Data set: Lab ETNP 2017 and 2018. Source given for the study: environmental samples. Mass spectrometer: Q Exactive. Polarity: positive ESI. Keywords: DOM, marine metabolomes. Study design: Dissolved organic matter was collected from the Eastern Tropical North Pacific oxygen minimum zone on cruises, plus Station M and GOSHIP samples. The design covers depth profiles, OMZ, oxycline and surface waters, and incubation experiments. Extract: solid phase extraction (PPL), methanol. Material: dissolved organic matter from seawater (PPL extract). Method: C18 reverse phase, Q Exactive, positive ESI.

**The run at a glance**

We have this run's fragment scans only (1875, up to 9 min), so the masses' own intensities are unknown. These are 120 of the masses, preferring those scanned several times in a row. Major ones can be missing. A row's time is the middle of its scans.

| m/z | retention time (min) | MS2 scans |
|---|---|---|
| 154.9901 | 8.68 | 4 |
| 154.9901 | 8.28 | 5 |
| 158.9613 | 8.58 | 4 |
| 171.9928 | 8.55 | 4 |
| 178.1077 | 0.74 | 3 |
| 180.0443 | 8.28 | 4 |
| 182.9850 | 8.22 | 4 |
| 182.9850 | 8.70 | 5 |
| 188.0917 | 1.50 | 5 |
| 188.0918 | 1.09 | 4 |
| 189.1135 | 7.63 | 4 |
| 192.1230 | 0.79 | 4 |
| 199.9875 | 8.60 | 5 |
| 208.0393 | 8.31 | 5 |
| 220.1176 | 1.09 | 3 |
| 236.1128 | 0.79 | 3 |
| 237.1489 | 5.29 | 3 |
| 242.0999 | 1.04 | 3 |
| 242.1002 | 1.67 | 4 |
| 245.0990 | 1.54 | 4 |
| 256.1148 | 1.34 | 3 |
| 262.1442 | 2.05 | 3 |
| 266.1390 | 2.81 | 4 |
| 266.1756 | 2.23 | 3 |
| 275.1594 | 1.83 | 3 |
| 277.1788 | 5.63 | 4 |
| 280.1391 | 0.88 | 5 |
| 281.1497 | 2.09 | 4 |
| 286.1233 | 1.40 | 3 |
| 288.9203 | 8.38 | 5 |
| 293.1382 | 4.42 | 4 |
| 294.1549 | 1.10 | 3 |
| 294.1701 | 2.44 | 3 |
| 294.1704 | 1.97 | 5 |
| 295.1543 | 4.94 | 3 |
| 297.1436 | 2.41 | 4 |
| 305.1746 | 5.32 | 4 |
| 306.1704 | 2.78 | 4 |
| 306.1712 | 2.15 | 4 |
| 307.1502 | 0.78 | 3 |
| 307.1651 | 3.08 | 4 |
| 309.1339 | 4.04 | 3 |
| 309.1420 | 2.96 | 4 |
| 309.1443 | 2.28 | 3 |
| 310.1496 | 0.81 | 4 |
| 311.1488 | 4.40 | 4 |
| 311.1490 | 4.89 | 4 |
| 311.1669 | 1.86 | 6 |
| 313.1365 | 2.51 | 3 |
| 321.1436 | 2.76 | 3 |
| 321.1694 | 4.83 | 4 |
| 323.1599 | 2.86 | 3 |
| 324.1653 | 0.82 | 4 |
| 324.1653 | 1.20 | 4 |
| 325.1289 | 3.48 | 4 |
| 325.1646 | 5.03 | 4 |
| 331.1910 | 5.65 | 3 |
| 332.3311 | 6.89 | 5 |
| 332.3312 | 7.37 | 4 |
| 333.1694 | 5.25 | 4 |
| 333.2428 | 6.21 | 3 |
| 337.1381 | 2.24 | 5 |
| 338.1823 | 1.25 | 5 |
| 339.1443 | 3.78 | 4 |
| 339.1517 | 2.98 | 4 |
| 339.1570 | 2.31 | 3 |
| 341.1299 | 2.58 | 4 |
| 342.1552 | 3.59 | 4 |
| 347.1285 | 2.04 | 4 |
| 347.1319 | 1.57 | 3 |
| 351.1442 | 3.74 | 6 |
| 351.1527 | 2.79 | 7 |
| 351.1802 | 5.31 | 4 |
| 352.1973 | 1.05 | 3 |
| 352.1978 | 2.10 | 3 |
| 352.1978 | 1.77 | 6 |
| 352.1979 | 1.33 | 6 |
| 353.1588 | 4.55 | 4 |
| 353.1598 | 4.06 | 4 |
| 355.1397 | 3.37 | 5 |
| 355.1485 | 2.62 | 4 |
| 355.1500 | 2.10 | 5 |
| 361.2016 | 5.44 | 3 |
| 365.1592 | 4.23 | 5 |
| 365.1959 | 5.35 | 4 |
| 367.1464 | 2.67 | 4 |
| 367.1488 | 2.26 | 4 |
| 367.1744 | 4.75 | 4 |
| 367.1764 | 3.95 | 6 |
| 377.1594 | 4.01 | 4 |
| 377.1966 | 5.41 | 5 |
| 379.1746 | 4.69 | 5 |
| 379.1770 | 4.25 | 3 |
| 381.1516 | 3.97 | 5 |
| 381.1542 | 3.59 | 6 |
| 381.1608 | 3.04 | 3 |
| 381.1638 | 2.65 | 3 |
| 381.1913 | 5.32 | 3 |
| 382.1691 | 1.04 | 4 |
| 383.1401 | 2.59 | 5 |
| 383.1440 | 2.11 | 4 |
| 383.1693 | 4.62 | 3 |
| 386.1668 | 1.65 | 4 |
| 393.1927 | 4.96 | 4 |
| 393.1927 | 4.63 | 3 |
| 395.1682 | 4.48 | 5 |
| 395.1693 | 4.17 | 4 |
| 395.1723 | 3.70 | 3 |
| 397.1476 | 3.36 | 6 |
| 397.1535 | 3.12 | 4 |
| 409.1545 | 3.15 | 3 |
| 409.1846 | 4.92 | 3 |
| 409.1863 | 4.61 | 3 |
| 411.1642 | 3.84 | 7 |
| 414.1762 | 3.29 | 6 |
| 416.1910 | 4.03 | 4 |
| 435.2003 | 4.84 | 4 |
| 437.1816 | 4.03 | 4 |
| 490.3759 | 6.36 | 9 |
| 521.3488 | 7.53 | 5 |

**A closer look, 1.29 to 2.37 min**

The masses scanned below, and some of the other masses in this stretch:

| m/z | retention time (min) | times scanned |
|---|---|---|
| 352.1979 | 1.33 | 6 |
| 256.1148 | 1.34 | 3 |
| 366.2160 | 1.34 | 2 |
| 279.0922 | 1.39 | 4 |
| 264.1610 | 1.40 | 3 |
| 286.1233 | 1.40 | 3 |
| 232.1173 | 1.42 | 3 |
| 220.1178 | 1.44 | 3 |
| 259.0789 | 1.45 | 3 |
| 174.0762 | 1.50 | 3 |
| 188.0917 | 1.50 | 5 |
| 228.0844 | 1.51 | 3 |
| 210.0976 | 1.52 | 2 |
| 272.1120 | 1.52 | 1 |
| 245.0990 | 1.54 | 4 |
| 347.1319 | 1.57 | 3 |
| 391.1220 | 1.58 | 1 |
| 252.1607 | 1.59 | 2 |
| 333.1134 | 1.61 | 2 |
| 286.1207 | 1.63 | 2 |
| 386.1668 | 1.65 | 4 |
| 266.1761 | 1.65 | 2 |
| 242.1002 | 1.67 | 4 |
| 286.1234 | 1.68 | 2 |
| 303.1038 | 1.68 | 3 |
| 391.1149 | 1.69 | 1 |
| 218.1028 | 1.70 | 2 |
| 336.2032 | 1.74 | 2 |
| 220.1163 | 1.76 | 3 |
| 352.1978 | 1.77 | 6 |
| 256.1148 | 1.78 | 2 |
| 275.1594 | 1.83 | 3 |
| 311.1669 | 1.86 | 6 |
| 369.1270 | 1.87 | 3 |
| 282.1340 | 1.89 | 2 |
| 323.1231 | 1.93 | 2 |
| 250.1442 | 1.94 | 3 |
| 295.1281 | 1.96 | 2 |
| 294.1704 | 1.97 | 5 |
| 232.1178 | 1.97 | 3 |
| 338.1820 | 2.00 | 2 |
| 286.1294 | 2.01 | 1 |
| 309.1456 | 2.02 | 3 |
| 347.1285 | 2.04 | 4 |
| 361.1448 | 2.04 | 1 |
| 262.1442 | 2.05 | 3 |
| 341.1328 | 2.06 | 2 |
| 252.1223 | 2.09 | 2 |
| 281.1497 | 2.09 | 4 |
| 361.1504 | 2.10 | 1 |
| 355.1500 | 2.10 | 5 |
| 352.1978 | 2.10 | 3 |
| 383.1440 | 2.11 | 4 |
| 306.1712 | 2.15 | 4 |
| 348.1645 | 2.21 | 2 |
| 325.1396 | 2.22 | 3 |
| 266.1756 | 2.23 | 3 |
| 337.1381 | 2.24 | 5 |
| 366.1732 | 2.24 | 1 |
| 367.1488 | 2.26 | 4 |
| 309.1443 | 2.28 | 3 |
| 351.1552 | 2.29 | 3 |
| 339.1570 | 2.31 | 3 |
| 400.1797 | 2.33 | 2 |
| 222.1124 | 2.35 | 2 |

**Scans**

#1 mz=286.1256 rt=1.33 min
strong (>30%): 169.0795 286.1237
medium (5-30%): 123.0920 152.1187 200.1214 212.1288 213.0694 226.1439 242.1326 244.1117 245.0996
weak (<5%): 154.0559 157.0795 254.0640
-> No confident formula. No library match.

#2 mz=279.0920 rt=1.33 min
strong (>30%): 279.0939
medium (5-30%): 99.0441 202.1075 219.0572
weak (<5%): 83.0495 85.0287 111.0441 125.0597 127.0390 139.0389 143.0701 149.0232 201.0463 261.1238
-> Best ion formula, uncertain: C18H16OP+.

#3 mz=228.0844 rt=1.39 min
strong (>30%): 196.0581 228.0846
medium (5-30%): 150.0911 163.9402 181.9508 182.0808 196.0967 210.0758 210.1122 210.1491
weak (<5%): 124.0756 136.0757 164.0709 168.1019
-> C8H15NNaO5+; most likely C8H15NO5 as [M+Na]+. No structure assigned.
Assigned peaks: 228.0846 C8H15NNaO5+ precursor | 196.0581 C7H11NNaO4+ (CH4O lost) | 136.0757 C8H10NO+ | 124.0756 C7H10NO+

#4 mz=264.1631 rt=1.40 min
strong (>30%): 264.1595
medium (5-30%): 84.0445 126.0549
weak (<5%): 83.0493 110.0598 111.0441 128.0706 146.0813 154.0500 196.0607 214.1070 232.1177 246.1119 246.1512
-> Tentative formulas, best first: C12H26NO3S+, score 0.64. The first would be C12H25NO3S as [M+H]+. Under C12H26NO3S+: peaks explained: 246.1512 C12H24NO2S+, 146.0813 C6H12NO3+, 128.0706 C6H10NO2+, 126.0549 C6H8NO2+, 111.0441 C6H7O2+, 110.0598 C6H8NO+, 84.0445 C4H6NO+, 83.0493 C5H7O+. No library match.

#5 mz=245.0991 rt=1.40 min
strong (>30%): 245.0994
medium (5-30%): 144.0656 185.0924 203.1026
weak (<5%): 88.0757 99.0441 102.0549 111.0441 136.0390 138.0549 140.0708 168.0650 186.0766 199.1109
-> Best ion formula, uncertain: C9H18NaO6+. A better scan would help confirm this.

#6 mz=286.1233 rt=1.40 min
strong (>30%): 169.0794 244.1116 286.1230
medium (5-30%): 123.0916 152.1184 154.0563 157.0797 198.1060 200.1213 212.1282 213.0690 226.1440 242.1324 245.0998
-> Best ion formula, uncertain: C12H20N3O3S+. A better scan would help confirm this.
Ranked candidates for C12H19N3O3S [M+H]+: 0.11 CSc1c(CC(C(=O)[O-])N(C)C(C)=O)[n+](C)cn1C (in silico) | 0.89 other
Assigned peaks: 286.1230 C12H20N3O3S+ precursor | 244.1116 C10H18N3O2S+ (C2H2O lost) | 242.1324 C11H20N3OS+ (CO2 lost) | 226.1440 C12H20NO3+ (N2S lost) | 213.0690 C9H13N2O2S+ (C3H7NO lost) | 212.1282 C11H18NO3+ (CH2N2S lost) | 200.1213 C9H18N3S+ (C3H2O3 lost) | 198.1060 C9H16N3S+ (C3H4O3 lost) | 169.0794 C8H13N2S+ | 157.0797 C7H13N2S+ | 152.1184 C8H14N3+ | 123.0916 C7H11N2+

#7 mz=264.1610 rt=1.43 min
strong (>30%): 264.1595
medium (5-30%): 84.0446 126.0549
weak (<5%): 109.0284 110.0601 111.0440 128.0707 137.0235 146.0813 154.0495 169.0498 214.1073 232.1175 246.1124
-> By mass alone: 146.0813 C6H12NO3+, 128.0707 C6H10NO2+, 126.0549 C6H8NO2+, 111.0440 C6H7O2+, 110.0601 C6H8NO+, 109.0284 C6H5O2+, 84.0446 C4H6NO+. Commonly read as 84.0446 (glutamate or glutamine fragment), though other structures fit. No confident formula. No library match.

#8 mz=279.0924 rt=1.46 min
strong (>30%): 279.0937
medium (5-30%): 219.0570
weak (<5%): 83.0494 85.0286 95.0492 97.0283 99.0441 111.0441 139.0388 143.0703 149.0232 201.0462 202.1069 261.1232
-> Best ion formula, uncertain: C18H16OP+.

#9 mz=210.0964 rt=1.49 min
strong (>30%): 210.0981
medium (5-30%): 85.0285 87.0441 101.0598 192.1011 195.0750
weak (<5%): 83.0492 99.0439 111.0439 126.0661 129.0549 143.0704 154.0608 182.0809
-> By mass alone: 154.0608 C6H8N3O2+, 143.0704 C7H11O3+, 126.0661 C5H8N3O+, 101.0598 C5H9O2+, 87.0441 C4H7O2+, 83.0492 C5H7O+. No confident formula. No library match.

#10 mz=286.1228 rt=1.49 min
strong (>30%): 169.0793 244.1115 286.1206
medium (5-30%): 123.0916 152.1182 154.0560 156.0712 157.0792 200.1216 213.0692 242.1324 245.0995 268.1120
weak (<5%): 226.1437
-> C12H20N3O3S+; most likely C12H19N3O3S as [M+H]+. No structure assigned.
Ranked candidates for C12H19N3O3S [M+H]+: 0.20 CSc1c(CC(C(=O)[O-])N(C)C(C)=O)[n+](C)cn1C (in silico) | 0.80 other
Assigned peaks: 286.1206 C12H20N3O3S+ precursor | 268.1120 C12H18N3O2S+ (H2O lost) | 244.1115 C10H18N3O2S+ (C2H2O lost) | 242.1324 C11H20N3OS+ (CO2 lost) | 226.1437 C12H20NO3+ (N2S lost) | 213.0692 C9H13N2O2S+ (C3H7NO lost) | 200.1216 C9H18N3S+ (C3H2O3 lost) | 169.0793 C8H13N2S+ | 157.0792 C7H13N2S+ | 154.0560 C7H10N2S+• | 152.1182 C8H14N3+ | 123.0916 C7H11N2+

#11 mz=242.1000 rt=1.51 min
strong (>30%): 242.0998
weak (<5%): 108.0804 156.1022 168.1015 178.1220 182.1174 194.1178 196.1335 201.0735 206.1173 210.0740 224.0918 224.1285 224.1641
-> Best ion formula, uncertain: C9H17NNaO5+. A better scan would help confirm this.

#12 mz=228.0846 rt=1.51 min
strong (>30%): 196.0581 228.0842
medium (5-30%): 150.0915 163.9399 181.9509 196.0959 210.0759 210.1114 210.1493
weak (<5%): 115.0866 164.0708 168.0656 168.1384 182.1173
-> C8H15NNaO5+; most likely C8H15NO5 as [M+Na]+. No structure assigned.
Assigned peaks: 228.0842 C8H15NNaO5+ precursor | 196.0581 C7H11NNaO4+ (CH4O lost)

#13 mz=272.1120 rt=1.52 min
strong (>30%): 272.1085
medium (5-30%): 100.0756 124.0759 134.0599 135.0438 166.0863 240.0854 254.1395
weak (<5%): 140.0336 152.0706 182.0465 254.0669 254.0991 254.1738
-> Neutral losses: CH4O to 240.0854. By mass alone: 152.0706 C8H10NO2+, 140.0336 C6H6NO3+, 124.0759 C7H10NO+, 100.0756 C5H10NO+. No confident formula. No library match.

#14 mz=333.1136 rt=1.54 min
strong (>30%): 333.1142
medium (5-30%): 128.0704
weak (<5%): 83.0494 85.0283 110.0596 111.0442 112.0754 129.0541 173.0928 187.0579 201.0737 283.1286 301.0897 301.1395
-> C12H22NaO9+; most likely C12H22O9 as [M+Na]+. No structure assigned.

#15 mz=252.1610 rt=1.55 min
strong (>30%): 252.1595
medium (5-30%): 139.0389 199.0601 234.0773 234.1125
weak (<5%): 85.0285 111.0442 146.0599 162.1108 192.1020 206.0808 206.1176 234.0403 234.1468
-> By mass alone: 139.0389 C7H7O3+, 111.0442 C6H7O2+, 85.0285 C4H5O2+. No confident formula. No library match.

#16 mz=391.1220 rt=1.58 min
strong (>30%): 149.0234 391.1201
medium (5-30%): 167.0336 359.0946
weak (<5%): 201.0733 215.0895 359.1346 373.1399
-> C14H24NaO11+; most likely C14H24O11 as [M+Na]+. No structure assigned. Another ion of the same compound would help confirm this.
Assigned peaks: 391.1201 C14H24NaO11+ precursor | 359.0946 C13H20NaO10+ (CH4O lost) | 215.0895 C8H16NaO5+ | 167.0336 C8H7O4+ | 149.0234 C8H5O3+

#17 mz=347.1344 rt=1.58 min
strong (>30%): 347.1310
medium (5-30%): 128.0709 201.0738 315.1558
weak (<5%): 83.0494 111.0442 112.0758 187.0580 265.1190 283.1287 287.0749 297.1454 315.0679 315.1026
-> By mass alone: 128.0709 C6H10NO2+, 112.0758 C6H10NO+, 111.0442 C6H7O2+, 83.0494 C5H7O+. No confident formula. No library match.

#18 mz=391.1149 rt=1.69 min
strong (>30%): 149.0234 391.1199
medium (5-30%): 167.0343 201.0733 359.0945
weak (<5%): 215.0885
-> No confident formula. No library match.

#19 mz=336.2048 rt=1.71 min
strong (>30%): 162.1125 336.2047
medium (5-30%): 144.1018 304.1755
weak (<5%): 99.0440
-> By mass alone: 162.1125 C7H16NO3+, 144.1018 C7H14NO2+. No confident formula. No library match.

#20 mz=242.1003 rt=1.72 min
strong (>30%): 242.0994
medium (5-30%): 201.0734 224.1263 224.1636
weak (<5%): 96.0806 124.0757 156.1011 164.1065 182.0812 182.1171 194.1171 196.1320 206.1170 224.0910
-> C9H17NNaO5+; most likely C9H17NO5 as [M+Na]+. No structure assigned. Likely class: Organooxygen compounds. Another ion of the same compound would help confirm this.
Assigned peaks: 242.0994 C9H17NNaO5+ precursor | 201.0734 C7H14NaO5+ (C2H3N lost) | 182.0812 C9H12NO3+ | 156.1011 C8H14NO2+ (CH3NaO3 lost) | 124.0757 C7H10NO+ | 96.0806 C6H10N+

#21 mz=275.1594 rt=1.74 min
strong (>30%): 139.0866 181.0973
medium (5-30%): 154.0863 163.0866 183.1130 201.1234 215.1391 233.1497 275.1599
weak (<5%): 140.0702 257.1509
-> The ion is C12H23N2O5+.
Assigned peaks: 275.1599 C12H23N2O5+ precursor | 233.1497 C10H21N2O4+ (C2H2O lost) | 215.1391 C10H19N2O3+ (C2H4O2 lost) | 201.1234 C9H17N2O3+ (C3H6O2 lost) | 183.1130 C9H15N2O2+ (C3H8O3 lost) | 181.0973 C9H13N2O2+ | 163.0866 C9H11N2O+ | 154.0863 C8H12NO2+ | 140.0702 C7H10NO2+ | 139.0866 C7H11N2O+

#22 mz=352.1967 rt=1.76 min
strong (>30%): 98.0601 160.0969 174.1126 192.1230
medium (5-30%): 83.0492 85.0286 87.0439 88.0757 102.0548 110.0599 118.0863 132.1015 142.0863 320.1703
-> C15H30NO8+; most likely C15H29NO8 as [M+H]+. No structure assigned.
Assigned peaks: 320.1703 C14H26NO7+ (CH4O lost) | 192.1230 C8H18NO4+ | 174.1126 C8H16NO3+ | 160.0969 C7H14NO3+ | 142.0863 C7H12NO2+ | 132.1015 C6H14NO2+ | 118.0863 C5H12NO2+ | 110.0599 C6H8NO+ | 102.0548 C4H8NO2+ | 98.0601 C5H8NO+ | 88.0757 C4H10NO+ | 87.0439 C4H7O2+ | 85.0286 C4H5O2+ | 83.0492 C5H7O+

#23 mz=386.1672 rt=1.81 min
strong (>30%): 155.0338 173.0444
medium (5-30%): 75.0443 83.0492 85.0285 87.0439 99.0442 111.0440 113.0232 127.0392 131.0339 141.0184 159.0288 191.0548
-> This mass peaks at the same time as that of scan 16, and together they fit one molecule, C14H24O11, as [M+Na]+ there and [M+NH4]+ here. So this ion is probably C14H28NO11+.
Assigned peaks: 191.0548 C7H11O6+ | 173.0444 C7H9O5+ | 159.0288 C6H7O5+ | 155.0338 C7H7O4+ | 141.0184 C6H5O4+ | 131.0339 C5H7O4+ | 127.0392 C6H7O3+ | 113.0232 C5H5O3+ | 111.0440 C6H7O2+ | 99.0442 C5H7O2+ | 87.0439 C4H7O2+ | 85.0285 C4H5O2+ | 83.0492 C5H7O+ | 75.0443 C3H7O2+

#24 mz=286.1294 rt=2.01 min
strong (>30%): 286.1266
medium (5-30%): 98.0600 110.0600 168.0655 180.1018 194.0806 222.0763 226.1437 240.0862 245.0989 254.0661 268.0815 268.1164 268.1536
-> By mass alone: 168.0655 C8H10NO3+, 110.0600 C6H8NO+, 98.0600 C5H8NO+. No confident formula. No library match.

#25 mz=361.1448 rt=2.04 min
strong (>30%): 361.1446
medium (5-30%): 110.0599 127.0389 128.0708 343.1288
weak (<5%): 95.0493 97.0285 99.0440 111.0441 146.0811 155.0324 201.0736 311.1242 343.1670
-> By mass alone: 146.0811 C6H12NO3+, 128.0708 C6H10NO2+, 127.0389 C6H7O3+, 111.0441 C6H7O2+, 110.0599 C6H8NO+, 99.0440 C5H7O2+, 97.0285 C5H5O2+, 95.0493 C6H7O+. No confident formula. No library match.

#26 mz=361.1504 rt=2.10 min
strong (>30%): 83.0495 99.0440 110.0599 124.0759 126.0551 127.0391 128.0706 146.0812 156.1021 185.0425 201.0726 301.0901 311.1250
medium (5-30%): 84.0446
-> By mass alone: 156.1021 C8H14NO2+, 146.0812 C6H12NO3+, 128.0706 C6H10NO2+, 127.0391 C6H7O3+, 126.0551 C6H8NO2+, 124.0759 C7H10NO+, 110.0599 C6H8NO+, 99.0440 C5H7O2+, 84.0446 C4H6NO+, 83.0495 C5H7O+. Commonly read as 84.0446 (glutamate or glutamine fragment), though other structures fit. Tentative formulas, best first: C17H21N4O5+, score 0.21. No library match.

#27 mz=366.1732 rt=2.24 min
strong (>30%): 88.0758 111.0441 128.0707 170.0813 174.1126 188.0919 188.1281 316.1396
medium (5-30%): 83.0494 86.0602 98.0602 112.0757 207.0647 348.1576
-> By mass alone: 174.1126 C8H16NO3+, 170.0813 C8H12NO3+, 128.0707 C6H10NO2+, 112.0757 C6H10NO+, 111.0441 C6H7O2+, 98.0602 C5H8NO+, 88.0758 C4H10NO+, 86.0602 C4H8NO+, 83.0494 C5H7O+. No confident formula. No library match.

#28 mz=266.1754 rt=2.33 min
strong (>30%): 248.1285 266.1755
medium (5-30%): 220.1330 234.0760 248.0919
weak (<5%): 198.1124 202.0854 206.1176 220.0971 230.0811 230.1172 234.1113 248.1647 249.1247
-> Best ion formula, uncertain: C15H24NO3+.

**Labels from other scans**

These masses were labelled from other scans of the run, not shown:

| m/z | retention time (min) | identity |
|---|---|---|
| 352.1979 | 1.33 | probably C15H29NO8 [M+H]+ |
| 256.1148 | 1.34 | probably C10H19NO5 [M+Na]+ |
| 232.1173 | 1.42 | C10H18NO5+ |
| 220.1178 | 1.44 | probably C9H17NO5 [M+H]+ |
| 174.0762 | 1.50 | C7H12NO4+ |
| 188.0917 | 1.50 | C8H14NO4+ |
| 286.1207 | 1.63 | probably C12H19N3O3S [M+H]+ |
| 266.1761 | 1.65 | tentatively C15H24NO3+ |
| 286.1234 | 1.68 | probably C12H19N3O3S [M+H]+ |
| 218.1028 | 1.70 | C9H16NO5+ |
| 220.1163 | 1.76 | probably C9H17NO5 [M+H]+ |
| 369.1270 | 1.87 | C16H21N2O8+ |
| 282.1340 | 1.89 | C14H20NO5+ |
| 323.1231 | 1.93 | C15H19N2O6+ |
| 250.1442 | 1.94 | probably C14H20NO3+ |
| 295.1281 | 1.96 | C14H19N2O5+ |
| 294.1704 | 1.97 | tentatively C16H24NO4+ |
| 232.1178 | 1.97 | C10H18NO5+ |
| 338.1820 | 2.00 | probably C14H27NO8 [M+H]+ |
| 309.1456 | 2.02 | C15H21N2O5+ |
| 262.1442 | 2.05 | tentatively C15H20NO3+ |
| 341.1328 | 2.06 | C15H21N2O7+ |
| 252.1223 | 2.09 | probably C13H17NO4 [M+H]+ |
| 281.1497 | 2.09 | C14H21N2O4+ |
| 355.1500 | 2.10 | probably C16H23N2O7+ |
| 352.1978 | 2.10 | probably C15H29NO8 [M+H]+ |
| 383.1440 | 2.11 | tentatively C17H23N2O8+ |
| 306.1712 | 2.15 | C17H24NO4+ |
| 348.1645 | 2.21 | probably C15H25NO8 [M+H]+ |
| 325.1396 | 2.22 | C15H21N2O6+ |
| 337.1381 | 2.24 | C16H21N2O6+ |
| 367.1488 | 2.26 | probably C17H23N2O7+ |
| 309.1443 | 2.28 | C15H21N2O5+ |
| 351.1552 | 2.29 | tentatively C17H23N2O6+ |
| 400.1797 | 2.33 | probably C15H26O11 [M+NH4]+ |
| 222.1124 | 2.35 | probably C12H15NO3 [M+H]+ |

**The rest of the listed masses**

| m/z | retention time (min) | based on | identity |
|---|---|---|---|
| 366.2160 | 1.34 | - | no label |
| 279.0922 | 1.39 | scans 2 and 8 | tentatively C18H16OP+ |
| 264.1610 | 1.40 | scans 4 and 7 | no label |
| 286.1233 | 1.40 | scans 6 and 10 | probably C12H19N3O3S [M+H]+ |
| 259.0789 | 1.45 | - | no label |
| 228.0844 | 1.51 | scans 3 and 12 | probably C8H15NO5 [M+Na]+ |
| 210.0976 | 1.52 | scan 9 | no label |
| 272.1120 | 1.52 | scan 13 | no label |
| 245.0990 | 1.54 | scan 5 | tentatively C9H18NaO6+ |
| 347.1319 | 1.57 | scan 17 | no label |
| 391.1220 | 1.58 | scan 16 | probably C14H24O11 [M+Na]+ |
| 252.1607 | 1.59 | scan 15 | no label |
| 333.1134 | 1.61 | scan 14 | probably C12H22O9 [M+Na]+ |
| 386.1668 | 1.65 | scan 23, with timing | probably [M+NH4]+ of the molecule that gives 391.1220 (C14H24O11) |
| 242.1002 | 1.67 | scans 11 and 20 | probably C9H17NO5 [M+Na]+ |
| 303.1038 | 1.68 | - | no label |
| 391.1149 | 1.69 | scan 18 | no label |
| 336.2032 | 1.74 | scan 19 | no label |
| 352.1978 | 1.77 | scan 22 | probably C15H29NO8 [M+H]+ |
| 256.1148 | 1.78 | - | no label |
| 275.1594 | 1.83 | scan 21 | C12H23N2O5+ |
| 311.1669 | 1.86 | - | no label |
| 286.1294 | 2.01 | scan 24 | no label |
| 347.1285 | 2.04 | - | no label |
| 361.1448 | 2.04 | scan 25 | no label |
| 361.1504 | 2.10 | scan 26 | no label |
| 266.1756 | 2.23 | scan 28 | tentatively C15H24NO3+ |
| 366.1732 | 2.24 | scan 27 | no label |
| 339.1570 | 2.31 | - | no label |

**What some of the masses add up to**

- At 1.58 min, 2 masses probably come from one molecule, C14H24O11: 391.1220 [M+Na]+ and 386.1668 [M+NH4]+.